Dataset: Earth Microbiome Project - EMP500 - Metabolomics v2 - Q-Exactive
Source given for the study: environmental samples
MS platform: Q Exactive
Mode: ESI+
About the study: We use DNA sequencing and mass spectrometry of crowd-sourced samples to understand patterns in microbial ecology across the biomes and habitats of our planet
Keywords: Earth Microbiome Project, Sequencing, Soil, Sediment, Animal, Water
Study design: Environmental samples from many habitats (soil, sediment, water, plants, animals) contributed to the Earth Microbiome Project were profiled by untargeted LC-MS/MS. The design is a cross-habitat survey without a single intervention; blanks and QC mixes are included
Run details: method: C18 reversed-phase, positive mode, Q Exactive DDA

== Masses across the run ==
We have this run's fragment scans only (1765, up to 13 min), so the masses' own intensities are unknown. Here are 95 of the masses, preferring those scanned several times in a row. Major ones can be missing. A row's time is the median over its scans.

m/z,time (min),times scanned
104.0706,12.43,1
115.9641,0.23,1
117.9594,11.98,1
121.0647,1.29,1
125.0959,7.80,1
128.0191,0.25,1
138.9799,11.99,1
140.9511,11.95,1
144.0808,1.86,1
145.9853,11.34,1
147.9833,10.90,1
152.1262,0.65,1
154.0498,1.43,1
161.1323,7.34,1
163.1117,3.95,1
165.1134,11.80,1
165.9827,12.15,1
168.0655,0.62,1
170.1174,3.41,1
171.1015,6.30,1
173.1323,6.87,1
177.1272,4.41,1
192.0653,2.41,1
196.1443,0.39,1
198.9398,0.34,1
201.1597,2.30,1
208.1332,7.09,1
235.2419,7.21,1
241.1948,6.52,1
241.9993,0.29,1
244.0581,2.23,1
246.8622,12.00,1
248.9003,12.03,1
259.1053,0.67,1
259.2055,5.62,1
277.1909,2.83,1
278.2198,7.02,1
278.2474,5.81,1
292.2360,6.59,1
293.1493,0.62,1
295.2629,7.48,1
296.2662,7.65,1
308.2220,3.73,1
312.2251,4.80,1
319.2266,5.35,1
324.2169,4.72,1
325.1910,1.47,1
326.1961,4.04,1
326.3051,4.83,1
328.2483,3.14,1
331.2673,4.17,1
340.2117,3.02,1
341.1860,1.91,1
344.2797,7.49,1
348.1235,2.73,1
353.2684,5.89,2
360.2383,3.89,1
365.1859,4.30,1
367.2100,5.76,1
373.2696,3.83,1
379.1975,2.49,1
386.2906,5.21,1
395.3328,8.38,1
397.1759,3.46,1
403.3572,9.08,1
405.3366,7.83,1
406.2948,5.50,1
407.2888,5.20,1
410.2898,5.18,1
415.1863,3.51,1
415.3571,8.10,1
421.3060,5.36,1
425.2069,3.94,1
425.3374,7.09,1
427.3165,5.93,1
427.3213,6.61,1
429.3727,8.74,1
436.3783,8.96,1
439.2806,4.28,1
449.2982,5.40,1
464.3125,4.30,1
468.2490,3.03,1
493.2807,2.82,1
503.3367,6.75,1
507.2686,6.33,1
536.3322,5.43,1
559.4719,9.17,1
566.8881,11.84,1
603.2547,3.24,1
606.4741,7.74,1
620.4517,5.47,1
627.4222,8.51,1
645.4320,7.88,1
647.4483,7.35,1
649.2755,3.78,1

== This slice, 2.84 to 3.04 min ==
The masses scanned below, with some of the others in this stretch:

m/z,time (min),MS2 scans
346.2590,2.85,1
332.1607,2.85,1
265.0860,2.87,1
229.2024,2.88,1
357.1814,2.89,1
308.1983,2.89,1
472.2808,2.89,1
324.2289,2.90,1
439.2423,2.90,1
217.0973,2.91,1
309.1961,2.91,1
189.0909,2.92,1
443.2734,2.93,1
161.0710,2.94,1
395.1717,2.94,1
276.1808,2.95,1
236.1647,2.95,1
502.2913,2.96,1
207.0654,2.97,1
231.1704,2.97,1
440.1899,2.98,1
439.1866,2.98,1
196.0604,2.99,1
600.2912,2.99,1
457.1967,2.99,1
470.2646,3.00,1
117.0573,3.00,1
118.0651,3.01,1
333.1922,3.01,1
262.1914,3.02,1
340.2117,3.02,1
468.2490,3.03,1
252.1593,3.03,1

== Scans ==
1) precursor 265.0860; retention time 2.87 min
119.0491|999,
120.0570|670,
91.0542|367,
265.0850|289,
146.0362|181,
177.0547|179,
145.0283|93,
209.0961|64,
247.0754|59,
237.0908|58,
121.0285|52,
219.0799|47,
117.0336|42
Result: Ion formula C17H13O3+; adduct and structure open. Confidence 0.98.
Peak formulas, by exact mass: 91.0542: C7H7+; 117.0336: C8H5O+; 119.0491: C8H7O+; 120.0570: C8H8O+•; 121.0285: C7H5O2+; 145.0283: C9H5O2+; 146.0362: C9H6O2+•; 177.0547: C10H9O3+; 209.0961: C15H13O+; 219.0799: C16H11O+; 237.0908: C16H13O2+; 247.0754: C17H11O2+; 265.0850: C17H13O3+ precursor

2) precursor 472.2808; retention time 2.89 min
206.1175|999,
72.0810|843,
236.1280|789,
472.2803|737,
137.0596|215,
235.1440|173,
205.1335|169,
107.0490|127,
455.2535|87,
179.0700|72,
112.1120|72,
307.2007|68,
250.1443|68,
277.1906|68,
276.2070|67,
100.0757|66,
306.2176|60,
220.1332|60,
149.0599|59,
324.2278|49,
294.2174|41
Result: Ion C26H38N3O5+, likely [M+H]+ of C26H37N3O5; structure open. Confidence 0.94.
Structure candidates for C26H37N3O5 [M+H]+, most likely first: 0.12 COc1cc(CCC(=O)NCCCN(CCCCN)C(=O)CCc2ccc(O)cc2)ccc1O (in silico); 0.05 COc1cc(CCC(=O)N(CCCCN)CCCNC(=O)CCc2ccc(O)cc2)ccc1O (in silico); 0.83 something else
Peak formulas, by exact mass: 72.0810: C4H10N+; 100.0757: C5H10NO+; 107.0490: C7H7O+; 112.1120: C7H14N+; 137.0596: C8H9O2+; 149.0599: C9H9O2+; 179.0700: C10H11O3+; 205.1335: C12H17N2O+; 206.1175: C12H16NO2+; 220.1332: C13H18NO2+; 235.1440: C13H19N2O2+; 236.1280: C13H18NO3+; 250.1443: C14H20NO3+; 276.2070: C16H26N3O+; 277.1906: C16H25N2O2+; 294.2174: C16H28N3O2+; 306.2176: C17H28N3O2+; 307.2007: C17H27N2O3+; 324.2278: C17H30N3O3+; 455.2535: C26H35N2O5+; 472.2803: C26H38N3O5+ precursor

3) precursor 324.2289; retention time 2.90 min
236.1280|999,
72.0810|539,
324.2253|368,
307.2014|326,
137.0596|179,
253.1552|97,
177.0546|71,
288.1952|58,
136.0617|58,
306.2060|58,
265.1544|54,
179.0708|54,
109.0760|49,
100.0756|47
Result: Ion C17H30N3O3+, likely [M+H]+ of C17H29N3O3; structure open. Confidence 0.96. Likely class: Phenols.
Structure candidates for C17H29N3O3 [M+H]+, most likely first: 0.19 COc1cc(CCC(=O)NCCCNCCCCN)ccc1O (in silico); 0.03 COc1cc(CCC(=O)NCCCCNCCCN)ccc1O (in silico); 0.78 something else
Peak formulas, by exact mass: 72.0810: C4H10N+; 100.0756: C5H10NO+; 109.0760: C6H9N2+; 137.0596: C8H9O2+; 177.0546: C10H9O3+; 179.0708: C10H11O3+; 236.1280: C13H18NO3+; 253.1552: C13H21N2O3+; 265.1544: C14H21N2O3+; 307.2014: C17H27N2O3+; 324.2253: C17H30N3O3+ precursor

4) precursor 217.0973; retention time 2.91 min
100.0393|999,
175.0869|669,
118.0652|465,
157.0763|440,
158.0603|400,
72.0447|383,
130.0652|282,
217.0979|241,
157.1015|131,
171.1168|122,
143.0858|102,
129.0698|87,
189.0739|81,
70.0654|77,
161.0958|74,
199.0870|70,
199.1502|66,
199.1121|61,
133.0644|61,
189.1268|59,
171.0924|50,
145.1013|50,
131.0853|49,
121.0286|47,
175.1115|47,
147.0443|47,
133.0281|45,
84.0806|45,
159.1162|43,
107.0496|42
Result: Ion formula C12H13N2O2+; adduct and structure open. Confidence 1.00.
Peak formulas, by exact mass: 70.0654: C4H8N+; 72.0447: C3H6NO+; 100.0393: C4H6NO2+; 107.0496: C7H7O+; 118.0652: C8H8N+; 121.0286: C7H5O2+; 129.0698: C10H9+; 130.0652: C9H8N+; 131.0853: C10H11+; 133.0281: C8H5O2+; 133.0644: C9H9O+; 143.0858: C11H11+; 145.1013: C11H13+; 147.0443: C9H7O2+; 157.0763: C10H9N2+; 158.0603: C10H8NO+; 161.0958: C11H13O+; 171.0924: C11H11N2+; 175.0869: C10H11N2O+; 199.0870: C12H11N2O+; 217.0979: C12H13N2O2+ precursor

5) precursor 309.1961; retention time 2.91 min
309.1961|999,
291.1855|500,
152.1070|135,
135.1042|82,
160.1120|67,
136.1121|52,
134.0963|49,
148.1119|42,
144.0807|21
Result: Likely CC=C1C[N+]2(C)C3CC1C(CO)C2Cc1c3[nH]c2ccccc12 (C20H25N2O, [M]+). Confidence 0.74. Likely class: Macroline alkaloids.
Structure candidates for C20H25N2O [M]+, most likely first: 0.74 CC=C1C[N+]2(C)C3CC1C(CO)C2Cc1c3[nH]c2ccccc12; 0.26 something else
Peak formulas, by exact mass: 134.0963: C9H12N+; 135.1042: C9H13N+•; 136.1121: C9H14N+; 144.0807: C10H10N+; 148.1119: C10H14N+; 152.1070: C9H14NO+; 160.1120: C11H14N+; 291.1855: C20H23N2+; 309.1961: C20H25N2O+ precursor

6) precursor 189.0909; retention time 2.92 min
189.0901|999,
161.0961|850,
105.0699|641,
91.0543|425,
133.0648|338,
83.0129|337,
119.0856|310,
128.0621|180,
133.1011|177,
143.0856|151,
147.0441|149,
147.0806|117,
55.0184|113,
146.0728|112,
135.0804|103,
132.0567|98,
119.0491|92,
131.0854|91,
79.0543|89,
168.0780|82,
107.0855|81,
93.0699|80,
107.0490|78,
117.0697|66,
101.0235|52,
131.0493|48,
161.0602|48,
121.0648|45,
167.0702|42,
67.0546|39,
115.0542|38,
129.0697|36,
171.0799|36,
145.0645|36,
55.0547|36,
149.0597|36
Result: Ion formula C12H13O2+; adduct and structure open. Confidence 1.00.
Peak formulas, by exact mass: 55.0184: C3H3O+; 55.0547: C4H7+; 67.0546: C5H7+; 79.0543: C6H7+; 83.0129: C4H3O2+; 91.0543: C7H7+; 93.0699: C7H9+; 105.0699: C8H9+; 107.0490: C7H7O+; 107.0855: C8H11+; 115.0542: C9H7+; 117.0697: C9H9+; 119.0491: C8H7O+; 119.0856: C9H11+; 121.0648: C8H9O+; 128.0621: C10H8+•; 129.0697: C10H9+; 131.0493: C9H7O+; 131.0854: C10H11+; 132.0567: C9H8O+•; 133.0648: C9H9O+; 135.0804: C9H11O+; 143.0856: C11H11+; 145.0645: C10H9O+; 146.0728: C10H10O+•; 147.0441: C9H7O2+; 147.0806: C10H11O+; 149.0597: C9H9O2+; 161.0602: C10H9O2+; 161.0961: C11H13O+; 171.0799: C12H11O+; 189.0901: C12H13O2+ precursor

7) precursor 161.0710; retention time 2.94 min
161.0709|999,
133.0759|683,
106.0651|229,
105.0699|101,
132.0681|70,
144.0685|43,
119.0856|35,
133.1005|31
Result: Ion C9H9N2O+, likely [M+H]+ of C9H8N2O; structure open. Confidence 0.97.
Structure candidates for C9H8N2O [M+H]+, most likely first: 0.20 N-(1H-indol-3-yl)formamide, O=CNc1c[nH]c2ccccc12; 0.04 4-(1,3-oxazol-5-yl)aniline, Nc1ccc(-c2cnco2)cc1; 0.76 something else
Peak formulas, by exact mass: 105.0699: C8H9+; 106.0651: C7H8N+; 132.0681: C8H8N2+•; 133.0759: C8H9N2+; 161.0709: C9H9N2O+ precursor

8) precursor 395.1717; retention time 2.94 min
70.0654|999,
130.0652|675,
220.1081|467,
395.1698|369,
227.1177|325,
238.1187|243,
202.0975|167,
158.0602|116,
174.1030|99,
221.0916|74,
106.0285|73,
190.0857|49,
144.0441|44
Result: Ion C21H23N4O4+, likely [M+H]+ of C21H22N4O4; structure open. Confidence 0.84. Likely class: Carboxylic acids and derivatives.
Peak formulas, by exact mass: 70.0654: C4H8N+; 106.0285: C6H4NO+; 130.0652: C9H8N+; 144.0441: C9H6NO+; 158.0602: C10H8NO+; 174.1030: C10H12N3+; 190.0857: C11H12NO2+; 202.0975: C11H12N3O+; 220.1081: C11H14N3O2+; 221.0916: C11H13N2O3+; 227.1177: C14H15N2O+; 238.1187: C11H16N3O3+; 395.1698: C21H23N4O4+ precursor

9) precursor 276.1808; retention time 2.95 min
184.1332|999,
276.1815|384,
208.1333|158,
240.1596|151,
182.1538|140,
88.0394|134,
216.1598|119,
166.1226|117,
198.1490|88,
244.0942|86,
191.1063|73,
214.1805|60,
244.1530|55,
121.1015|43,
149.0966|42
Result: Ion formula C13H26NO5+; adduct and structure open. Confidence 0.99.
Peak formulas, by exact mass: 88.0394: C3H6NO2+; 149.0966: C10H13O+; 166.1226: C10H16NO+; 182.1538: C11H20NO+; 184.1332: C10H18NO2+; 191.1063: C12H15O2+; 198.1490: C11H20NO2+; 208.1333: C12H18NO2+; 214.1805: C12H24NO2+; 216.1598: C11H22NO3+; 240.1596: C13H22NO3+; 276.1815: C13H26NO5+ precursor

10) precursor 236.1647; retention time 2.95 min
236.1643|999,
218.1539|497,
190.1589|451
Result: Ion C14H22NO2+, likely [M+H]+ of C14H21NO2; structure open. Confidence 0.99. Likely class: Pyridines and derivatives.
Peak formulas, by exact mass: 190.1589: C13H20N+; 218.1539: C14H20NO+; 236.1643: C14H22NO2+ precursor

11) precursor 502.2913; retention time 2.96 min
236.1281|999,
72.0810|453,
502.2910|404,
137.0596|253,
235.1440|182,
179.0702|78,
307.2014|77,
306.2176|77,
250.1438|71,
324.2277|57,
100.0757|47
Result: Ion C27H40N3O6+, likely [M+H]+ of C27H39N3O6; structure open. Confidence 0.99. Likely class: Phenols.
Structure candidates for C27H39N3O6 [M+H]+, most likely first: 0.16 COc1cc(CCC(=O)NCCCCNCCCNC(=O)CCc2ccc(O)c(OC)c2)ccc1O (in silico); 0.03 COc1ccc(CCC(=O)NCCCCNCCCNC(=O)CCc2ccc(OC)c(O)c2)cc1O (in silico); 0.81 something else
Peak formulas, by exact mass: 72.0810: C4H10N+; 100.0757: C5H10NO+; 137.0596: C8H9O2+; 179.0702: C10H11O3+; 235.1440: C13H19N2O2+; 236.1281: C13H18NO3+; 250.1438: C14H20NO3+; 306.2176: C17H28N3O2+; 307.2014: C17H27N2O3+; 324.2277: C17H30N3O3+; 502.2910: C27H40N3O6+ precursor

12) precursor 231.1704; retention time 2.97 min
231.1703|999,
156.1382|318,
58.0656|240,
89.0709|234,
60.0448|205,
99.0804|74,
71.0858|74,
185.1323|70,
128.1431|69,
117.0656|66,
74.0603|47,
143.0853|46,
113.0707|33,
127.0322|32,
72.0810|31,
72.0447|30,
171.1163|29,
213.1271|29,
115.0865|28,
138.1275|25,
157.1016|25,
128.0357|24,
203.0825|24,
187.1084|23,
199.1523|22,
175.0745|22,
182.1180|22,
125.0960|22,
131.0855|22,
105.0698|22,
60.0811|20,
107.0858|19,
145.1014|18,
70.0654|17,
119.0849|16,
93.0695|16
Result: Ion C11H23N2O3+, likely [M+H]+ of C11H22N2O3; structure open. Confidence 0.75.
Peak formulas, by exact mass: 58.0656: C3H8N+; 60.0448: C2H6NO+; 60.0811: C3H10N+; 70.0654: C4H8N+; 71.0858: C5H11+; 72.0447: C3H6NO+; 72.0810: C4H10N+; 74.0603: C3H8NO+; 89.0709: C3H9N2O+; 93.0695: C7H9+; 99.0804: C6H11O+; 105.0698: C8H9+; 107.0858: C8H11+; 113.0707: C5H9N2O+; 115.0865: C5H11N2O+; 117.0656: C4H9N2O2+; 119.0849: C9H11+; 125.0960: C8H13O+; 128.1431: C8H18N+; 131.0855: C10H11+; 138.1275: C9H16N+; 156.1382: C9H18NO+; 182.1180: C10H16NO2+; 187.1084: C8H15N2O3+; 231.1703: C11H23N2O3+ precursor

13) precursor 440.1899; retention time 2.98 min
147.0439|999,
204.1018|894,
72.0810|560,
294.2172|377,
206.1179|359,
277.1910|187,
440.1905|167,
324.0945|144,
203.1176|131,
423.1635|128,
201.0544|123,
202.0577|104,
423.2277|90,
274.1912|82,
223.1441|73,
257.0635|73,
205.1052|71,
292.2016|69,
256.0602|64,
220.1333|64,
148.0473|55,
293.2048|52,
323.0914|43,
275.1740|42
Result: Ion C24H27N2O6+, likely [M+H]+ of C24H26N2O6; structure open. What was isolated is the M+1 isotope of that ion. Confidence 0.77.

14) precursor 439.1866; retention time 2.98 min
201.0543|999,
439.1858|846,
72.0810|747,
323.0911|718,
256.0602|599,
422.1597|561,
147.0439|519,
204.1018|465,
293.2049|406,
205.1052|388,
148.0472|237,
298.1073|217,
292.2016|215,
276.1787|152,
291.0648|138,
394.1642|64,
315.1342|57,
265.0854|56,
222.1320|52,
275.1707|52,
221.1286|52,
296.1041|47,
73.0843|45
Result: Ion C24H27N2O6+, likely [M+H]+ of C24H26N2O6; structure open. Confidence 0.82.
Peak formulas, by exact mass: 72.0810: C4H10N+; 147.0439: C9H7O2+; 201.0543: C12H9O3+; 204.1018: C12H14NO2+; 221.1286: C12H17N2O2+; 256.0602: C14H10NO4+; 265.0854: C17H13O3+; 291.0648: C18H11O4+; 298.1073: C17H16NO4+; 315.1342: C17H19N2O4+; 323.0911: C19H15O5+; 394.1642: C23H24NO5+; 422.1597: C24H24NO6+; 439.1858: C24H27N2O6+ precursor

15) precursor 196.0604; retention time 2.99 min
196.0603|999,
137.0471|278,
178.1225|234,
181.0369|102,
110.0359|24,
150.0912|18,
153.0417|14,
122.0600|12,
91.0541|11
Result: Ion C9H10NO4+, likely [M+H]+ of C9H9NO4; structure open. Confidence 0.91.
Structure candidates for C9H9NO4 [M+H]+, most likely first: 0.24 5,6-dimethoxy-3H-1,3-benzoxazol-2-one, COc1cc2[nH]c(=O)oc2cc1OC; 0.18 2-Hydroxy-6,7-dimethoxybenzoxazole, COc1ccc2[nH]c(=O)oc2c1OC; 0.13 4,6-dimethoxy-3H-1,3-benzoxazol-2-one, COc1cc(OC)c2[nH]c(=O)oc2c1; 0.04 5,6-dimethoxy-1H-2,1-benzoxazol-3-one, COc1cc2[nH]oc(=O)c2cc1OC; 0.41 something else
Peak formulas, by exact mass: 91.0541: C7H7+; 122.0600: C7H8NO+; 137.0471: C7H7NO2+•; 181.0369: C8H7NO4+•; 196.0603: C9H10NO4+ precursor

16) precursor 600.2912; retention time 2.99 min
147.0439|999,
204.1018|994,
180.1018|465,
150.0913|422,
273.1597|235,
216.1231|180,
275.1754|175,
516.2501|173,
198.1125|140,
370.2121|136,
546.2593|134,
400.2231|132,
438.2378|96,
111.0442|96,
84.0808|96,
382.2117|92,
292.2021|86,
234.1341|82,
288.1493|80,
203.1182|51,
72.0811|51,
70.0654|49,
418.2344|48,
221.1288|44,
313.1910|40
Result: Ion C31H42N3O9+, likely [M+H]+ of C31H41N3O9; structure open. Confidence 0.96.
Structure candidates for C31H41N3O9 [M+H]+, most likely first: 0.14 O=C(C=Cc1ccc(O)cc1)NCCCN(CCCCNCC(=O)C(O)C(O)C(O)CO)C(=O)C=Cc1ccc(O)cc1 (in silico); 0.86 something else
Peak formulas, by exact mass: 70.0654: C4H8N+; 72.0811: C4H10N+; 84.0808: C5H10N+; 111.0442: C6H7O2+; 147.0439: C9H7O2+; 150.0913: C9H12NO+; 180.1018: C10H14NO2+; 198.1125: C10H16NO3+; 203.1182: C12H15N2O+; 204.1018: C12H14NO2+; 216.1231: C10H18NO4+; 221.1288: C12H17N2O2+; 234.1341: C10H20NO5+; 273.1597: C16H21N2O2+; 275.1754: C16H23N2O2+; 288.1493: C19H18N3+; 292.2021: C16H26N3O2+; 313.1910: C19H25N2O2+; 370.2121: C21H28N3O3+; 382.2117: C22H28N3O3+; 400.2231: C22H30N3O4+; 418.2344: C22H32N3O5+; 438.2378: C25H32N3O4+; 516.2501: C30H34N3O5+; 546.2593: C31H36N3O6+

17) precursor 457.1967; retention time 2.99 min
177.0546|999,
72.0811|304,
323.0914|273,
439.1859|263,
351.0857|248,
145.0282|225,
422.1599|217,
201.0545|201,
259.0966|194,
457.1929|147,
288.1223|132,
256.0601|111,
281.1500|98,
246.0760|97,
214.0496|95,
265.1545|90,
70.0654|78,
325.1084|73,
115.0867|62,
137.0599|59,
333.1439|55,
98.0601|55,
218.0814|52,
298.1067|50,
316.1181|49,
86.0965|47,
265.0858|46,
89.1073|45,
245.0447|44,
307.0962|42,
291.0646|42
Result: Ion C24H29N2O7+, likely [M+H]+ of C24H28N2O7; structure open. Confidence 0.98.
Peak formulas, by exact mass: 70.0654: C4H8N+; 72.0811: C4H10N+; 86.0965: C5H12N+; 89.1073: C4H13N2+; 98.0601: C5H8NO+; 115.0867: C5H11N2O+; 137.0599: C8H9O2+; 145.0282: C9H5O2+; 177.0546: C10H9O3+; 201.0545: C12H9O3+; 214.0496: C12H8NO3+; 218.0814: C12H12NO3+; 245.0447: C13H9O5+; 246.0760: C13H12NO4+; 256.0601: C14H10NO4+; 259.0966: C15H15O4+; 265.0858: C17H13O3+; 265.1545: C14H21N2O3+; 281.1500: C14H21N2O4+; 288.1223: C16H18NO4+; 298.1067: C17H16NO4+; 307.0962: C19H15O4+; 316.1181: C17H18NO5+; 323.0914: C19H15O5+; 333.1439: C17H21N2O5+; 422.1599: C24H24NO6+; 439.1859: C24H27N2O6+; 457.1929: C24H29N2O7+ precursor

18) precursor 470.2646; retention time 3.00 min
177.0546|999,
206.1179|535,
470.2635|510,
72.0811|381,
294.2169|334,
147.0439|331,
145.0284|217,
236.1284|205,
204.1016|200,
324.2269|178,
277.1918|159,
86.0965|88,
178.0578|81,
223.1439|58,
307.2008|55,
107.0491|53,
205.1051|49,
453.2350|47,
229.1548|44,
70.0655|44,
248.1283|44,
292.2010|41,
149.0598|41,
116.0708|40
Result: Ion C26H36N3O5+, likely [M+H]+ of C26H35N3O5; structure open. Confidence 0.75.
Structure candidates for C26H35N3O5 [M+H]+, most likely first: 0.08 COc1cc(C=CC(=O)N(CCCCNCCCN)C(=O)CCc2ccc(O)cc2)ccc1O (in silico); 0.04 COc1cc(C=CC(=O)N(CCCCN)CCCNC(=O)CCc2ccc(O)cc2)ccc1O (in silico); 0.88 something else
Peak formulas, by exact mass: 70.0655: C4H8N+; 72.0811: C4H10N+; 86.0965: C5H12N+; 107.0491: C7H7O+; 116.0708: C5H10NO2+; 145.0284: C9H5O2+; 147.0439: C9H7O2+; 149.0598: C9H9O2+; 177.0546: C10H9O3+; 204.1016: C12H14NO2+; 206.1179: C12H16NO2+; 223.1439: C12H19N2O2+; 229.1548: C11H21N2O3+; 236.1284: C13H18NO3+; 248.1283: C14H18NO3+; 277.1918: C16H25N2O2+; 292.2010: C16H26N3O2+; 294.2169: C16H28N3O2+; 307.2008: C17H27N2O3+; 324.2269: C17H30N3O3+; 470.2635: C26H36N3O5+ precursor

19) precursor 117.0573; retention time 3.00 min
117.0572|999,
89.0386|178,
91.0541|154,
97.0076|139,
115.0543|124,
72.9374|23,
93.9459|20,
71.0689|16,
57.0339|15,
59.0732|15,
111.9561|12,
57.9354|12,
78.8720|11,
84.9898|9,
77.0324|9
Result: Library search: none. Formula: undetermined. Small ions: 89.0386 C7H5+.

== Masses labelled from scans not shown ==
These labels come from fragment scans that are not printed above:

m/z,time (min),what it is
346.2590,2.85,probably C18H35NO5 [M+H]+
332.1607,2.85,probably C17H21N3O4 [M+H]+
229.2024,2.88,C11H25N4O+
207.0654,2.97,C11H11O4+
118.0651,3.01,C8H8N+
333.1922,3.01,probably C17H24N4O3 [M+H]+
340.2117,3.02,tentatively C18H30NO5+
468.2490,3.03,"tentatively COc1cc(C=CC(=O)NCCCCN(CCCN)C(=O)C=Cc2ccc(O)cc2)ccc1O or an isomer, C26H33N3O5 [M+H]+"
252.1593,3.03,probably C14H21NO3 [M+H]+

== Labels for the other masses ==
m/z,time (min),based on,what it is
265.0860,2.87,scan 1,C17H13O3+
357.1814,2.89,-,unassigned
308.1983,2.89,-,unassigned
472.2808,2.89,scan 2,probably C26H37N3O5 [M+H]+
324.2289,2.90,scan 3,probably C17H29N3O3 [M+H]+
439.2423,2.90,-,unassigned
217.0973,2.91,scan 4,C12H13N2O2+
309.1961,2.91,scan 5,"likely CC=C1C[N+]2(C)C3CC1C(CO)C2Cc1c3[nH]c2ccccc12, C20H25N2O [M]+"
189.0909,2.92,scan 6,C12H13O2+
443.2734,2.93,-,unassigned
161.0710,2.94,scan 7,probably C9H8N2O [M+H]+
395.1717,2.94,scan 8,probably C21H22N4O4 [M+H]+
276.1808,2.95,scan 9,C13H26NO5+
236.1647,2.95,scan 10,probably C14H21NO2 [M+H]+
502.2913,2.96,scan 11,probably C27H39N3O6 [M+H]+
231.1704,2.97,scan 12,probably C11H22N2O3 [M+H]+
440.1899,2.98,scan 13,perhaps an isotope peak of C24H27N2O6+
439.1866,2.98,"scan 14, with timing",probably [M+H-H2O]+ of the molecule that gives 457.1967 (C24H28N2O7)
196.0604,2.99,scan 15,probably C9H9NO4 [M+H]+
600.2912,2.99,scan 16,probably C31H41N3O9 [M+H]+
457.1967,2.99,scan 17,probably C24H28N2O7 [M+H]+
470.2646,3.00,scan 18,probably C26H35N3O5 [M+H]+
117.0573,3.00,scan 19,unassigned
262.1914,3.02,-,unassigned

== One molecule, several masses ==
- At 2.99 min, 2 masses probably come from one molecule, C24H28N2O7: 457.1967 [M+H]+ and 439.1866 [M+H-H2O]+.